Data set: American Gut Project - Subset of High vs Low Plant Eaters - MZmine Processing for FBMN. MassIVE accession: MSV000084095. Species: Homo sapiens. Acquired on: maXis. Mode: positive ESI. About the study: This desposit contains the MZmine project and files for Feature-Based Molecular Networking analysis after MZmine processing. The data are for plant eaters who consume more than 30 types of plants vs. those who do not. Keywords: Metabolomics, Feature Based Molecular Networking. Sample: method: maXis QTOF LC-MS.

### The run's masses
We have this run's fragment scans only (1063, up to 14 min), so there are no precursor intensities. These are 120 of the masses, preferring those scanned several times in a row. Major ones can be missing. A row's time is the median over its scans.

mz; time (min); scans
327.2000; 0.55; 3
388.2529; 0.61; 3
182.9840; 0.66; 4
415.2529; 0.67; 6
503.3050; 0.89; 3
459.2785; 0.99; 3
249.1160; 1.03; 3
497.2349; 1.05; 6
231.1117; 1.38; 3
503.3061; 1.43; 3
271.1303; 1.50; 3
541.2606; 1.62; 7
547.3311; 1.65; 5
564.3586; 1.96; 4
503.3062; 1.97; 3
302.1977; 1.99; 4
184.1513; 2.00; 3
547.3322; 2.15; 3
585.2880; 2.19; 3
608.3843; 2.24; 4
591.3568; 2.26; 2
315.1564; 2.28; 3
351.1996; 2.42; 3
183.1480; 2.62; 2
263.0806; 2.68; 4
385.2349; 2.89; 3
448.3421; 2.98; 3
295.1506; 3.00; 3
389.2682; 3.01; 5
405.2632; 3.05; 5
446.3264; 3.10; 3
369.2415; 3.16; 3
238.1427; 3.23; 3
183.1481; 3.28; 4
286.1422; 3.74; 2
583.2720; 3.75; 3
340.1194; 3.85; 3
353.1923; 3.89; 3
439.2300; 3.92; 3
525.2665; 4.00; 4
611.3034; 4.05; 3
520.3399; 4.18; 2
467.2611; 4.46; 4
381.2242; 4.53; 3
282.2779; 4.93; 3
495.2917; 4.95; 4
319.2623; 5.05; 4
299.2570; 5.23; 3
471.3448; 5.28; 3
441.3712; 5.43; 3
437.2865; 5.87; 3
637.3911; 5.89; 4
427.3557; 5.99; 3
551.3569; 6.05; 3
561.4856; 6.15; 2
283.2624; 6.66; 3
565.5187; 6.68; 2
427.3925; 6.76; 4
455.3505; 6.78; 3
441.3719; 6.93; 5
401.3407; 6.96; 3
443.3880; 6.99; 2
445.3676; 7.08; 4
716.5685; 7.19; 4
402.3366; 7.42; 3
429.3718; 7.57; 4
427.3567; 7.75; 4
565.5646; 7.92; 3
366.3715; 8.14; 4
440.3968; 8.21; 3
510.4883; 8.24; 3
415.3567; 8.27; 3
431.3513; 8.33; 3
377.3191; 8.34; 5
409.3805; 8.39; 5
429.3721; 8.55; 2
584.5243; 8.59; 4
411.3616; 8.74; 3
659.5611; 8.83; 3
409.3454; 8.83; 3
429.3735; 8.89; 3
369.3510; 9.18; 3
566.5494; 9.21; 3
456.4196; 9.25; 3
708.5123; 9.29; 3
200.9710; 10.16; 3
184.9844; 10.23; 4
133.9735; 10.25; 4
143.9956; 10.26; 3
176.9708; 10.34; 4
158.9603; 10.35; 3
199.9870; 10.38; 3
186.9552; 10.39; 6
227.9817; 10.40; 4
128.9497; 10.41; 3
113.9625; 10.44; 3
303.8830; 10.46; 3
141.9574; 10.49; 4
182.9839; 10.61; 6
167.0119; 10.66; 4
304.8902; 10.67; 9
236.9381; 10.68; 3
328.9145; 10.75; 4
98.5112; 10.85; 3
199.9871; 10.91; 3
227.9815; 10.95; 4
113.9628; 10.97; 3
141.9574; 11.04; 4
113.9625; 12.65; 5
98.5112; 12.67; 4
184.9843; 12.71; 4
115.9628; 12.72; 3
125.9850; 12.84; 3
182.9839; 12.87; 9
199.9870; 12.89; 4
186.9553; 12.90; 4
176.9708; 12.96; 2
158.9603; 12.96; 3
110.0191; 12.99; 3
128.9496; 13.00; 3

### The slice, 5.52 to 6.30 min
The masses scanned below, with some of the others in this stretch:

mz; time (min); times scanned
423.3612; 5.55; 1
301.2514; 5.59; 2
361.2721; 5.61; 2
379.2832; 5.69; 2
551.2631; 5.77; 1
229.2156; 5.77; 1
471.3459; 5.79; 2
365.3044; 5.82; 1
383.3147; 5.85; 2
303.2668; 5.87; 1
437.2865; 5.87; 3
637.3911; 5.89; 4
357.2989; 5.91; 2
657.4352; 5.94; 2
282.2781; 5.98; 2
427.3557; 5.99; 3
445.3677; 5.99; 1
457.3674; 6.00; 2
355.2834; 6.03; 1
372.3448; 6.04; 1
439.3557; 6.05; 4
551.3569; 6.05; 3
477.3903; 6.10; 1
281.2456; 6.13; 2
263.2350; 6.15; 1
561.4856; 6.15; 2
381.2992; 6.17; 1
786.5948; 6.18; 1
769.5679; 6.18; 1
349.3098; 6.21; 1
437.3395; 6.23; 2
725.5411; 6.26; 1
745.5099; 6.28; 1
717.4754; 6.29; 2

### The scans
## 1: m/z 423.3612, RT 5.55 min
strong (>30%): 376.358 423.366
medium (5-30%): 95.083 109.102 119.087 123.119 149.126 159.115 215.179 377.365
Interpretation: Ion formula probably C30H47O+. This ion alone may not settle the call.

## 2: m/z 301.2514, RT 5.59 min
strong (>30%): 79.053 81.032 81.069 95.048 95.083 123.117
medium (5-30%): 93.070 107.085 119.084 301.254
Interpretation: Assigned product ions: 95.048 C6H7O+, 81.032 C5H5O+. Composition C21H33O+; not identified further.
Candidates for C21H32O [M+H]+, with the chance of each:
- 2-[(1E,8Z,11Z)-heptadeca-1,8,11-trienyl]furan, CCCCCC=CCC=CCCCCCC=Cc1ccco1 19%
- something else 81%

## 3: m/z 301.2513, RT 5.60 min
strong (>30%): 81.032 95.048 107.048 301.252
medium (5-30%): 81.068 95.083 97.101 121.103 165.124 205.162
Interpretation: Composition C21H33O+; not identified further.
Candidates for C21H32O [M+H]+, with the chance of each:
- 2-[(1E,8Z,11Z)-heptadeca-1,8,11-trienyl]furan, CCCCCC=CCC=CCCCCCC=Cc1ccco1 19%
- something else 81%

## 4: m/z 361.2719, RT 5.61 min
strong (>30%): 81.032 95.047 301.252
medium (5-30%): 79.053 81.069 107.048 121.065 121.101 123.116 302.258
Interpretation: Ion formula probably C23H37O3+.

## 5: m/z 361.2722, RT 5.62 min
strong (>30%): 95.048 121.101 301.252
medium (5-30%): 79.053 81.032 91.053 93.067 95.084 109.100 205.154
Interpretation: Assigned ions: 301.252 C21H33O+, 121.101 C9H13+, 95.048 C6H7O+. Ion formula probably C23H37O3+.

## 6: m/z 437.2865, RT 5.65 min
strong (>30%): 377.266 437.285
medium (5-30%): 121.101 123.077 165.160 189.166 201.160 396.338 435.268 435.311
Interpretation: Neutral losses: C2H4O2 to 377.266. By mass alone: 121.101 C9H13+.

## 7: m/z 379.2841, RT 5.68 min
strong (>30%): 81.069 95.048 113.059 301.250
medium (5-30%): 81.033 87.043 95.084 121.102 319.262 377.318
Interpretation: Fragment formulas: 319.262 C21H35O2+, 301.250 C21H33O+, 113.059 C6H9O2+, 95.048 C6H7O+, 81.069 C6H9+, 81.033 C5H5O+. Ion C23H39O4+, likely [M+H]+ of C23H38O4; structure open.
Candidates for C23H38O4 [M+H]+, with the chance of each:
- Persenone A, CCCCCC=CCC=CCCCCCC=CC(=O)CC(O)COC(C)=O 51%
- something else 49%

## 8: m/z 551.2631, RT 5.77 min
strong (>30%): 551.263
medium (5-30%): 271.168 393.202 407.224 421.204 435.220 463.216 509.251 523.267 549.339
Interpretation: Neutral losses: CO to 523.267, C2H2O to 509.251.

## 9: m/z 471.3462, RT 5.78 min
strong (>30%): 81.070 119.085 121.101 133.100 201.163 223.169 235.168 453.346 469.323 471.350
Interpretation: By mass alone: 133.100 C10H13+, 121.101 C9H13+, 119.085 C9H11+, 81.070 C6H9+.

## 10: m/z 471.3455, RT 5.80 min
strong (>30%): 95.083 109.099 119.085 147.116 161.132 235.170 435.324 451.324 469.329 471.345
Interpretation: Peaks explained: 161.132 C12H17+, 147.116 C11H15+. Ion C30H47O4+, likely [M+H]+ of C30H46O4; structure open.

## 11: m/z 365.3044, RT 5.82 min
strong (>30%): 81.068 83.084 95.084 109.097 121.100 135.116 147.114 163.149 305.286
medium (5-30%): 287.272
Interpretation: Composition C23H41O3+; not identified further.

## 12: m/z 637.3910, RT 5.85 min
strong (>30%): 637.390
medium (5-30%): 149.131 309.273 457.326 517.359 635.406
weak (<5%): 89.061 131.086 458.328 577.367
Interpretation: Neutral losses: C2H4O2 to 577.367, C6H12O6 to 457.326. By mass alone: 149.131 C11H17+.

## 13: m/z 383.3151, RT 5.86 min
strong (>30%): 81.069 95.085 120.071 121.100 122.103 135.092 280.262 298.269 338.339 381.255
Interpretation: Composition C23H43O4+; not identified further. A better scan would help confirm this. Some main peaks are unassigned, so the spectrum may be mixed.

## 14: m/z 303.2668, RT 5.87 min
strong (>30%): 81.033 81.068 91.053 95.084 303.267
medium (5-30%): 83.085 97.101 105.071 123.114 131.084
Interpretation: Composition C21H35O+; not identified further.
Candidates for C21H34O [M+H]+, with the chance of each:
- 2-[(8Z,11Z)-heptadeca-8,11-dienyl]furan, CCCCCC=CCC=CCCCCCCCc1ccco1 11%
- something else 89%

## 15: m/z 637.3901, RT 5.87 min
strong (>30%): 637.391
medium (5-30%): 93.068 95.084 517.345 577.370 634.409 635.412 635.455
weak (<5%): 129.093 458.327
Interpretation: Neutral losses: C2H4O2 to 577.370.

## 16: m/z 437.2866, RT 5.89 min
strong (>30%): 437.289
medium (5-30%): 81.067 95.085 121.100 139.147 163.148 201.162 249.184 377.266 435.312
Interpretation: Neutral losses: C2H4O2 to 377.266. By mass alone: 163.148 C12H19+, 139.147 C10H19+, 95.085 C7H11+.

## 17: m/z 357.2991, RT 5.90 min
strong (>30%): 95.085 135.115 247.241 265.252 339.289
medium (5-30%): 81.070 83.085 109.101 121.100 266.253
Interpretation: Neutral losses: H2O (water) to 339.289. Lipid MG 18:1 (C21H40O4, [M+H]+), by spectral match.

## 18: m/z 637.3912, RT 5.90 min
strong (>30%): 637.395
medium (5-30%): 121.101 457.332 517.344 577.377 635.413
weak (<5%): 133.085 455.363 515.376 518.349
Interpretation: Ion formula probably C35H57O10+.

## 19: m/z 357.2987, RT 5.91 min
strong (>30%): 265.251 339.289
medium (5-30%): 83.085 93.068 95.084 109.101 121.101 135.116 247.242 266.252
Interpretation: Assigned product ions: 339.289 C21H39O3+, 265.251 C18H33O+, 95.084 C7H11+. Level 3: C21H40O4 | [M+H]+ | MG 18:1 or isomer.

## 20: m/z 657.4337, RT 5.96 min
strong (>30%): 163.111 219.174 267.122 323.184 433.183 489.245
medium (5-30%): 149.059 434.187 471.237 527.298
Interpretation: [M+H]+ of C39H60O8; a weak lead is CC(C)(C)c1cc(CCC(=O)OCC(CO)(CO)COC(=O)CCc2cc(C(C)(C)C)c(O)c(C(C)(C)C)c2)cc(C(C)(C)C)c1O or something close to it.
Candidates for C39H60O8 [M+H]+, with the chance of each:
- CC(C)(C)c1cc(CCC(=O)OCC(CO)(CO)COC(=O)CCc2cc(C(C)(C)C)c(O)c(C(C)(C)C)c2)cc(C(C)(C)C)c1O 44%
- CC(C)(C)c1cc(CCC(=O)OCC(C)(COC(=O)CCc2cc(C(C)(C)C)c(O)c(C(C)(C)C)c2)C(O)O)cc(C(C)(C)C)c1O 7%
- something else 49%

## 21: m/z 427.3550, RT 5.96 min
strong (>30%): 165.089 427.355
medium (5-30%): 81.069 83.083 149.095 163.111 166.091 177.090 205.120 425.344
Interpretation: Composition C29H47O2+; not identified further. Class: Prenol lipids.
Candidates for C29H46O2 [M+H]+, with the chance of each:
- CC(C)=CCCC(C)=CCCC(C)CCCC1(C)CCc2c(C)c(O)c(C)c(C)c2O1 42%
- something else 58%

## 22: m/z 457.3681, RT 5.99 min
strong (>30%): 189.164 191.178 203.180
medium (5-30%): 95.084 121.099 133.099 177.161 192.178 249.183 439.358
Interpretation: Fragment formulas: 249.183 C16H25O2+, 191.178 C14H23+, 189.164 C14H21+, 133.099 C10H13+, 95.084 C7H11+. [M+H]+ of C30H48O3; a weak lead is Oleanolic acid, CC1(C)CCC2(C(=O)O)CCC3(C)C(=CCC4C5(C)CCC(O)C(C)(C)C5CCC43C)C2C1 or something close to it.
Candidates for C30H48O3 [M+H]+, with the chance of each:
- Oleanolic acid, CC1(C)CCC2(C(=O)O)CCC3(C)C(=CCC4C5(C)CCC(O)C(C)(C)C5CCC43C)C2C1 20%
- Ursolic acid, CC1CCC2(C(=O)O)CCC3(C)C(=CCC4C5(C)CCC(O)C(C)(C)C5CCC43C)C2C1C 12%
- Katonic acid, CC1(C(=O)O)CCC2(C)CCC3(C)C(=CCC4C5(C)CCC(O)C(C)(C)C5CCC43C)C2C1 7%
- Ursolic acid (Malol), CC1CC(C(=O)O)C2CCC3(C)C(=CCC4C5(C)CCC(O)C(C)(C)C5CCC43C)C2C1C 5%
- Oleanolic Acid (Caryophyllin), CC1(C)CC(C(=O)O)C2CCC3(C)C(=CCC4C5(C)CCC(O)C(C)(C)C5CCC43C)C2C1 5%
- something else 51%

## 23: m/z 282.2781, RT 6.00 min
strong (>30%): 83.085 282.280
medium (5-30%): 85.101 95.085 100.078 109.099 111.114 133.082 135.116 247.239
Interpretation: Neutral losses: H2O + NH3 to 247.239. By mass alone: 95.085 C7H11+, 85.101 C6H13+, 83.085 C6H11+.

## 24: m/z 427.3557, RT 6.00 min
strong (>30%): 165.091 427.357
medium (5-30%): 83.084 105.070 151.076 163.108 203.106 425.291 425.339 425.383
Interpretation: Peaks explained: 203.106 C13H15O2+, 105.070 C8H9+, 83.084 C6H11+. Ion formula probably C29H47O2+.

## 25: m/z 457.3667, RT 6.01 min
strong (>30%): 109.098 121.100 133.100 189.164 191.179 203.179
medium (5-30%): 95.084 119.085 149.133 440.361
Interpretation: [M+H]+ of C30H48O3; probably Oleanolic acid, CC1(C)CCC2(C(=O)O)CCC3(C)C(=CCC4C5(C)CCC(O)C(C)(C)C5CCC43C)C2C1 or a near isomer. Class: Prenol lipids.
Candidates for C30H48O3 [M+H]+, with the chance of each:
- Oleanolic acid, CC1(C)CCC2(C(=O)O)CCC3(C)C(=CCC4C5(C)CCC(O)C(C)(C)C5CCC43C)C2C1 20%
- Katonic acid, CC1(C(=O)O)CCC2(C)CCC3(C)C(=CCC4C5(C)CCC(O)C(C)(C)C5CCC43C)C2C1 10%
- Maprounic acid b805169k075, CC1CCC2(C)CCC3(C)C(=CCC4C5(C)CCC(O)C(C)(C)C5CCC43C)C2C1C(=O)O 10%
- Ursolic acid (Malol), CC1CC(C(=O)O)C2CCC3(C)C(=CCC4C5(C)CCC(O)C(C)(C)C5CCC43C)C2C1C 9%
- Dulcioic acid, CC1C(C(=O)O)CCC2(C)CCC3(C)C(=CCC4C5(C)CCC(O)C(C)(C)C5CCC43C)C12 9%
- something else 42%

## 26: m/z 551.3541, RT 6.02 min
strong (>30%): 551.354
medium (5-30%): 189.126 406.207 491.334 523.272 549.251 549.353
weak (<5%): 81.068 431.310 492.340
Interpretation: Ion formula probably C29H52NaO8+. A better scan would help confirm this.

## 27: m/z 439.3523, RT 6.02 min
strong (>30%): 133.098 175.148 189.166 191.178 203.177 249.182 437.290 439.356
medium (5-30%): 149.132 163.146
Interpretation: Elutes with scan 25, and together they fit one molecule, C30H48O3, as [M+H]+ there and [M+H-H2O]+ here. That would make the ion C30H47O2+.

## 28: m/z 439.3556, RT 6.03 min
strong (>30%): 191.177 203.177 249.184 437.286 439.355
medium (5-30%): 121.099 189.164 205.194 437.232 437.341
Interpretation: Appears at about the same time as scan 25, and the two masses fit one molecule, C30H48O3, as [M+H]+ there and [M+H-H2O]+ here. So this ion is probably C30H47O2+.

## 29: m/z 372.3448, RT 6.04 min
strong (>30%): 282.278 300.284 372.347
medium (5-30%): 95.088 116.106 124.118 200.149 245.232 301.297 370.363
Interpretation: Fragment formulas: 282.278 C18H36NO+, 116.106 C6H14NO+. Ion formula probably C22H46NO3+.

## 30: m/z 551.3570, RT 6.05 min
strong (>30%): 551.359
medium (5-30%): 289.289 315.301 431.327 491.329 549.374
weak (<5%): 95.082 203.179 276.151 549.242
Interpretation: No confident match or formula.

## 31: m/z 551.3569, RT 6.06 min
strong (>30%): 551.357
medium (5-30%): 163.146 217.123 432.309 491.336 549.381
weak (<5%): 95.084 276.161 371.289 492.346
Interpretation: Neutral losses: C2H4O2 to 491.336.

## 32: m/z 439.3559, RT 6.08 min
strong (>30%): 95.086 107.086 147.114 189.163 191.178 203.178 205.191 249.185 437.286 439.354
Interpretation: Comes out with scan 25, and the two masses fit one molecule, C30H48O3, as [M+H]+ there and [M+H-H2O]+ here. That would make the ion C30H47O2+.

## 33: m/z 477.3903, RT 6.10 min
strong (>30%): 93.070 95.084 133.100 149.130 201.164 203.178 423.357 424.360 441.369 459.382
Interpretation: Ion C30H53O4+, likely [M+H]+ of C30H52O4; structure open.
Candidates for C30H52O4 [M+H]+, with the chance of each:
- Protopanaxatriol, CC(C)=CCCC(C)(O)C1CCC2(C)C1C(O)CC1C3(C)CCC(O)C(C)(C)C3C(O)CC12C 21%
- Panaxatriol, CC1(C)CCCC(C)(C2CCC3(C)C2C(O)CC2C4(C)CCC(O)C(C)(C)C4C(O)CC23C)O1 7%
- CC(C)(O)C1CCC(C)(C2CCC3(C)C2C(O)CC2C4(C)CCC(O)C(C)(C)C4CCC23C)O1 4%
- something else 68%

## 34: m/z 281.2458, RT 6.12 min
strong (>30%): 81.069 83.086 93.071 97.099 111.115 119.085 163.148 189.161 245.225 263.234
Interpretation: Composition C18H33O2+; not identified further.

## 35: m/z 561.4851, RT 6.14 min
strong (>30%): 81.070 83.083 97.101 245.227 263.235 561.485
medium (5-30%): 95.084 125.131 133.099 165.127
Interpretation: Composition C36H65O4+; not identified further. Class: Fatty Acyls.

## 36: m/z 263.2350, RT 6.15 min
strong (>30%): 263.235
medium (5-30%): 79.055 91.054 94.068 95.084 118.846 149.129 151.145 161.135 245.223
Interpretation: Ion formula probably C18H31O+. May be an in-source fragment.

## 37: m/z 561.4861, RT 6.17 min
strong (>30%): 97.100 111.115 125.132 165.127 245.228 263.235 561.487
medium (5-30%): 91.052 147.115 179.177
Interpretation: Composition C36H65O4+; not identified further. A better scan would help confirm this.

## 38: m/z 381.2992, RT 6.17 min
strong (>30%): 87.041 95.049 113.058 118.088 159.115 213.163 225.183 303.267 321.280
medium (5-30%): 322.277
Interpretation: Fragments: 303.267 C21H35O+, 159.115 C12H15+, 113.058 C6H9O2+, 95.049 C6H7O+. Ion formula probably C23H41O4+. Some main peaks are unassigned, so the spectrum may be mixed.

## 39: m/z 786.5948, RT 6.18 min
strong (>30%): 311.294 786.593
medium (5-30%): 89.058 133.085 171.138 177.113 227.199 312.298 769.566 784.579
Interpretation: Ion C40H84NO13+, likely [M+NH4]+ of C40H80O13; structure open.
Candidates for C40H80O13 [M+NH4]+, with the chance of each:
- CCCCCCCCCCCCCCCCCC(=O)OCCOCCOCCOCCOCCOCCOCCOCCOCCOCCOCCO 50%
- CC(C)CCCCCCCCCCCCCCC(=O)OCCOCCOCCOCCOCCOCCOCCOCCOCCOCCOCCO (in silico) 3%
- something else 47%

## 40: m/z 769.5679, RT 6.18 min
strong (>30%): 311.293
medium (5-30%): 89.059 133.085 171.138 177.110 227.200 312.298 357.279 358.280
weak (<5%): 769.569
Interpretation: Appears at about the same time as scan 39, and together they fit one molecule, C40H80O13, as [M+NH4]+ there and [M+H]+ here. [M+H]+ of C40H80O13; a weak lead is CCCCCCCCCCCCCCCCCC(=O)OCCOCCOCCOCCOCCOCCOCCOCCOCCOCCOCCO or something close to it.

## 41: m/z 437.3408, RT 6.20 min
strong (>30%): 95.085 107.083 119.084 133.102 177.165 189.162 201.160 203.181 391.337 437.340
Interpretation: Composition C30H45O2+; not identified further.

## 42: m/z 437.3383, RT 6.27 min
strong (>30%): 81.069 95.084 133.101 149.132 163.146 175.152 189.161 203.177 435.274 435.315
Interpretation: Composition C30H45O2+; not identified further. A better scan would help confirm this.

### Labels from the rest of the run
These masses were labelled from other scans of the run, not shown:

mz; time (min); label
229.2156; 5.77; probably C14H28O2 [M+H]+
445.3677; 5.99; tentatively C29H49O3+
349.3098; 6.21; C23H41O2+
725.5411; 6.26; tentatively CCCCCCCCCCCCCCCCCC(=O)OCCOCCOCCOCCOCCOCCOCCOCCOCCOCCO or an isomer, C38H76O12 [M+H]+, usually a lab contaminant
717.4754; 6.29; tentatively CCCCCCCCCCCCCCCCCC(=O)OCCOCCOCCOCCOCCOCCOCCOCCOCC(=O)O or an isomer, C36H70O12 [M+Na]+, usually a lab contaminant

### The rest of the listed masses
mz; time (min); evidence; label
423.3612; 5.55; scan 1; tentatively C30H47O+
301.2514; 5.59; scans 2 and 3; C21H33O+
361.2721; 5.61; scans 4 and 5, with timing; probably [M+H-H2O]+ of the molecule that gives 379.2832 (C23H38O4)
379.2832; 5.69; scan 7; probably C23H38O4 [M+H]+
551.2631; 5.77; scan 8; unknown
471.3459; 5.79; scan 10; probably C30H46O4 [M+H]+
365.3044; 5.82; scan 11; C23H41O3+
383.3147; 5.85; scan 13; probably C23H43O4+ (the spectrum may be mixed)
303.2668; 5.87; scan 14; C21H35O+
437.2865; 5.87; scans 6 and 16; unknown
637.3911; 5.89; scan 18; tentatively C35H57O10+
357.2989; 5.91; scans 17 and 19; putatively MG 18:1, C21H40O4 [M+H]+
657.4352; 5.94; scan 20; tentatively CC(C)(C)c1cc(CCC(=O)OCC(CO)(CO)COC(=O)CCc2cc(C(C)(C)C)c(O)c(C(C)(C)C)c2)cc(C(C)(C)C)c1O or an isomer, C39H60O8 [M+H]+, usually a lab contaminant
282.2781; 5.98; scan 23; unknown
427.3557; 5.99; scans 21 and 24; C29H47O2+
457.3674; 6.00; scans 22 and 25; likely Oleanolic acid or an isomer, C30H48O3 [M+H]+
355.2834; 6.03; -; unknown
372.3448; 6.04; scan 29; tentatively C22H46NO3+
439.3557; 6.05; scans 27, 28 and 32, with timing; probably [M+H-H2O]+ of the molecule that gives 457.3674 (likely Oleanolic acid or an isomer)
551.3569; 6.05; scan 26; tentatively C29H52NaO8+
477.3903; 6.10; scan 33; probably C30H52O4 [M+H]+
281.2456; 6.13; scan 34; probably C18H33O2+
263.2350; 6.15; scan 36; tentatively C18H31O+
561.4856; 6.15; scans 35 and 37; C36H65O4+
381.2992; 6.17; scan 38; tentatively C23H41O4+ (the spectrum may be mixed)
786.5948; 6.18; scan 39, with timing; probably [M+NH4]+ of the molecule that gives 769.5679 (C40H80O13), usually a lab contaminant
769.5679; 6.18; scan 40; tentatively CCCCCCCCCCCCCCCCCC(=O)OCCOCCOCCOCCOCCOCCOCCOCCOCCOCCOCCO or an isomer, C40H80O13 [M+H]+, usually a lab contaminant
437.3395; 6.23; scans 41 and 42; probably C30H45O2+
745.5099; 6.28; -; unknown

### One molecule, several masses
- At 5.69 min, 2 masses probably come from one molecule, C23H38O4: 379.2832 [M+H]+ and 361.2721 [M+H-H2O]+.
- At 6.00 min, 2 masses probably come from one molecule, likely Oleanolic acid or an isomer (C30H48O3): 457.3674 [M+H]+ and 439.3557 [M+H-H2O]+.
- At 6.18 min, 2 masses probably come from one molecule, tentatively CCCCCCCCCCCCCCCCCC(=O)OCCOCCOCCOCCOCCOCCOCCOCCOCCOCCOCCO or an isomer (C40H80O13), usually a lab contaminant: 769.5679 [M+H]+ and 786.5948 [M+NH4]+.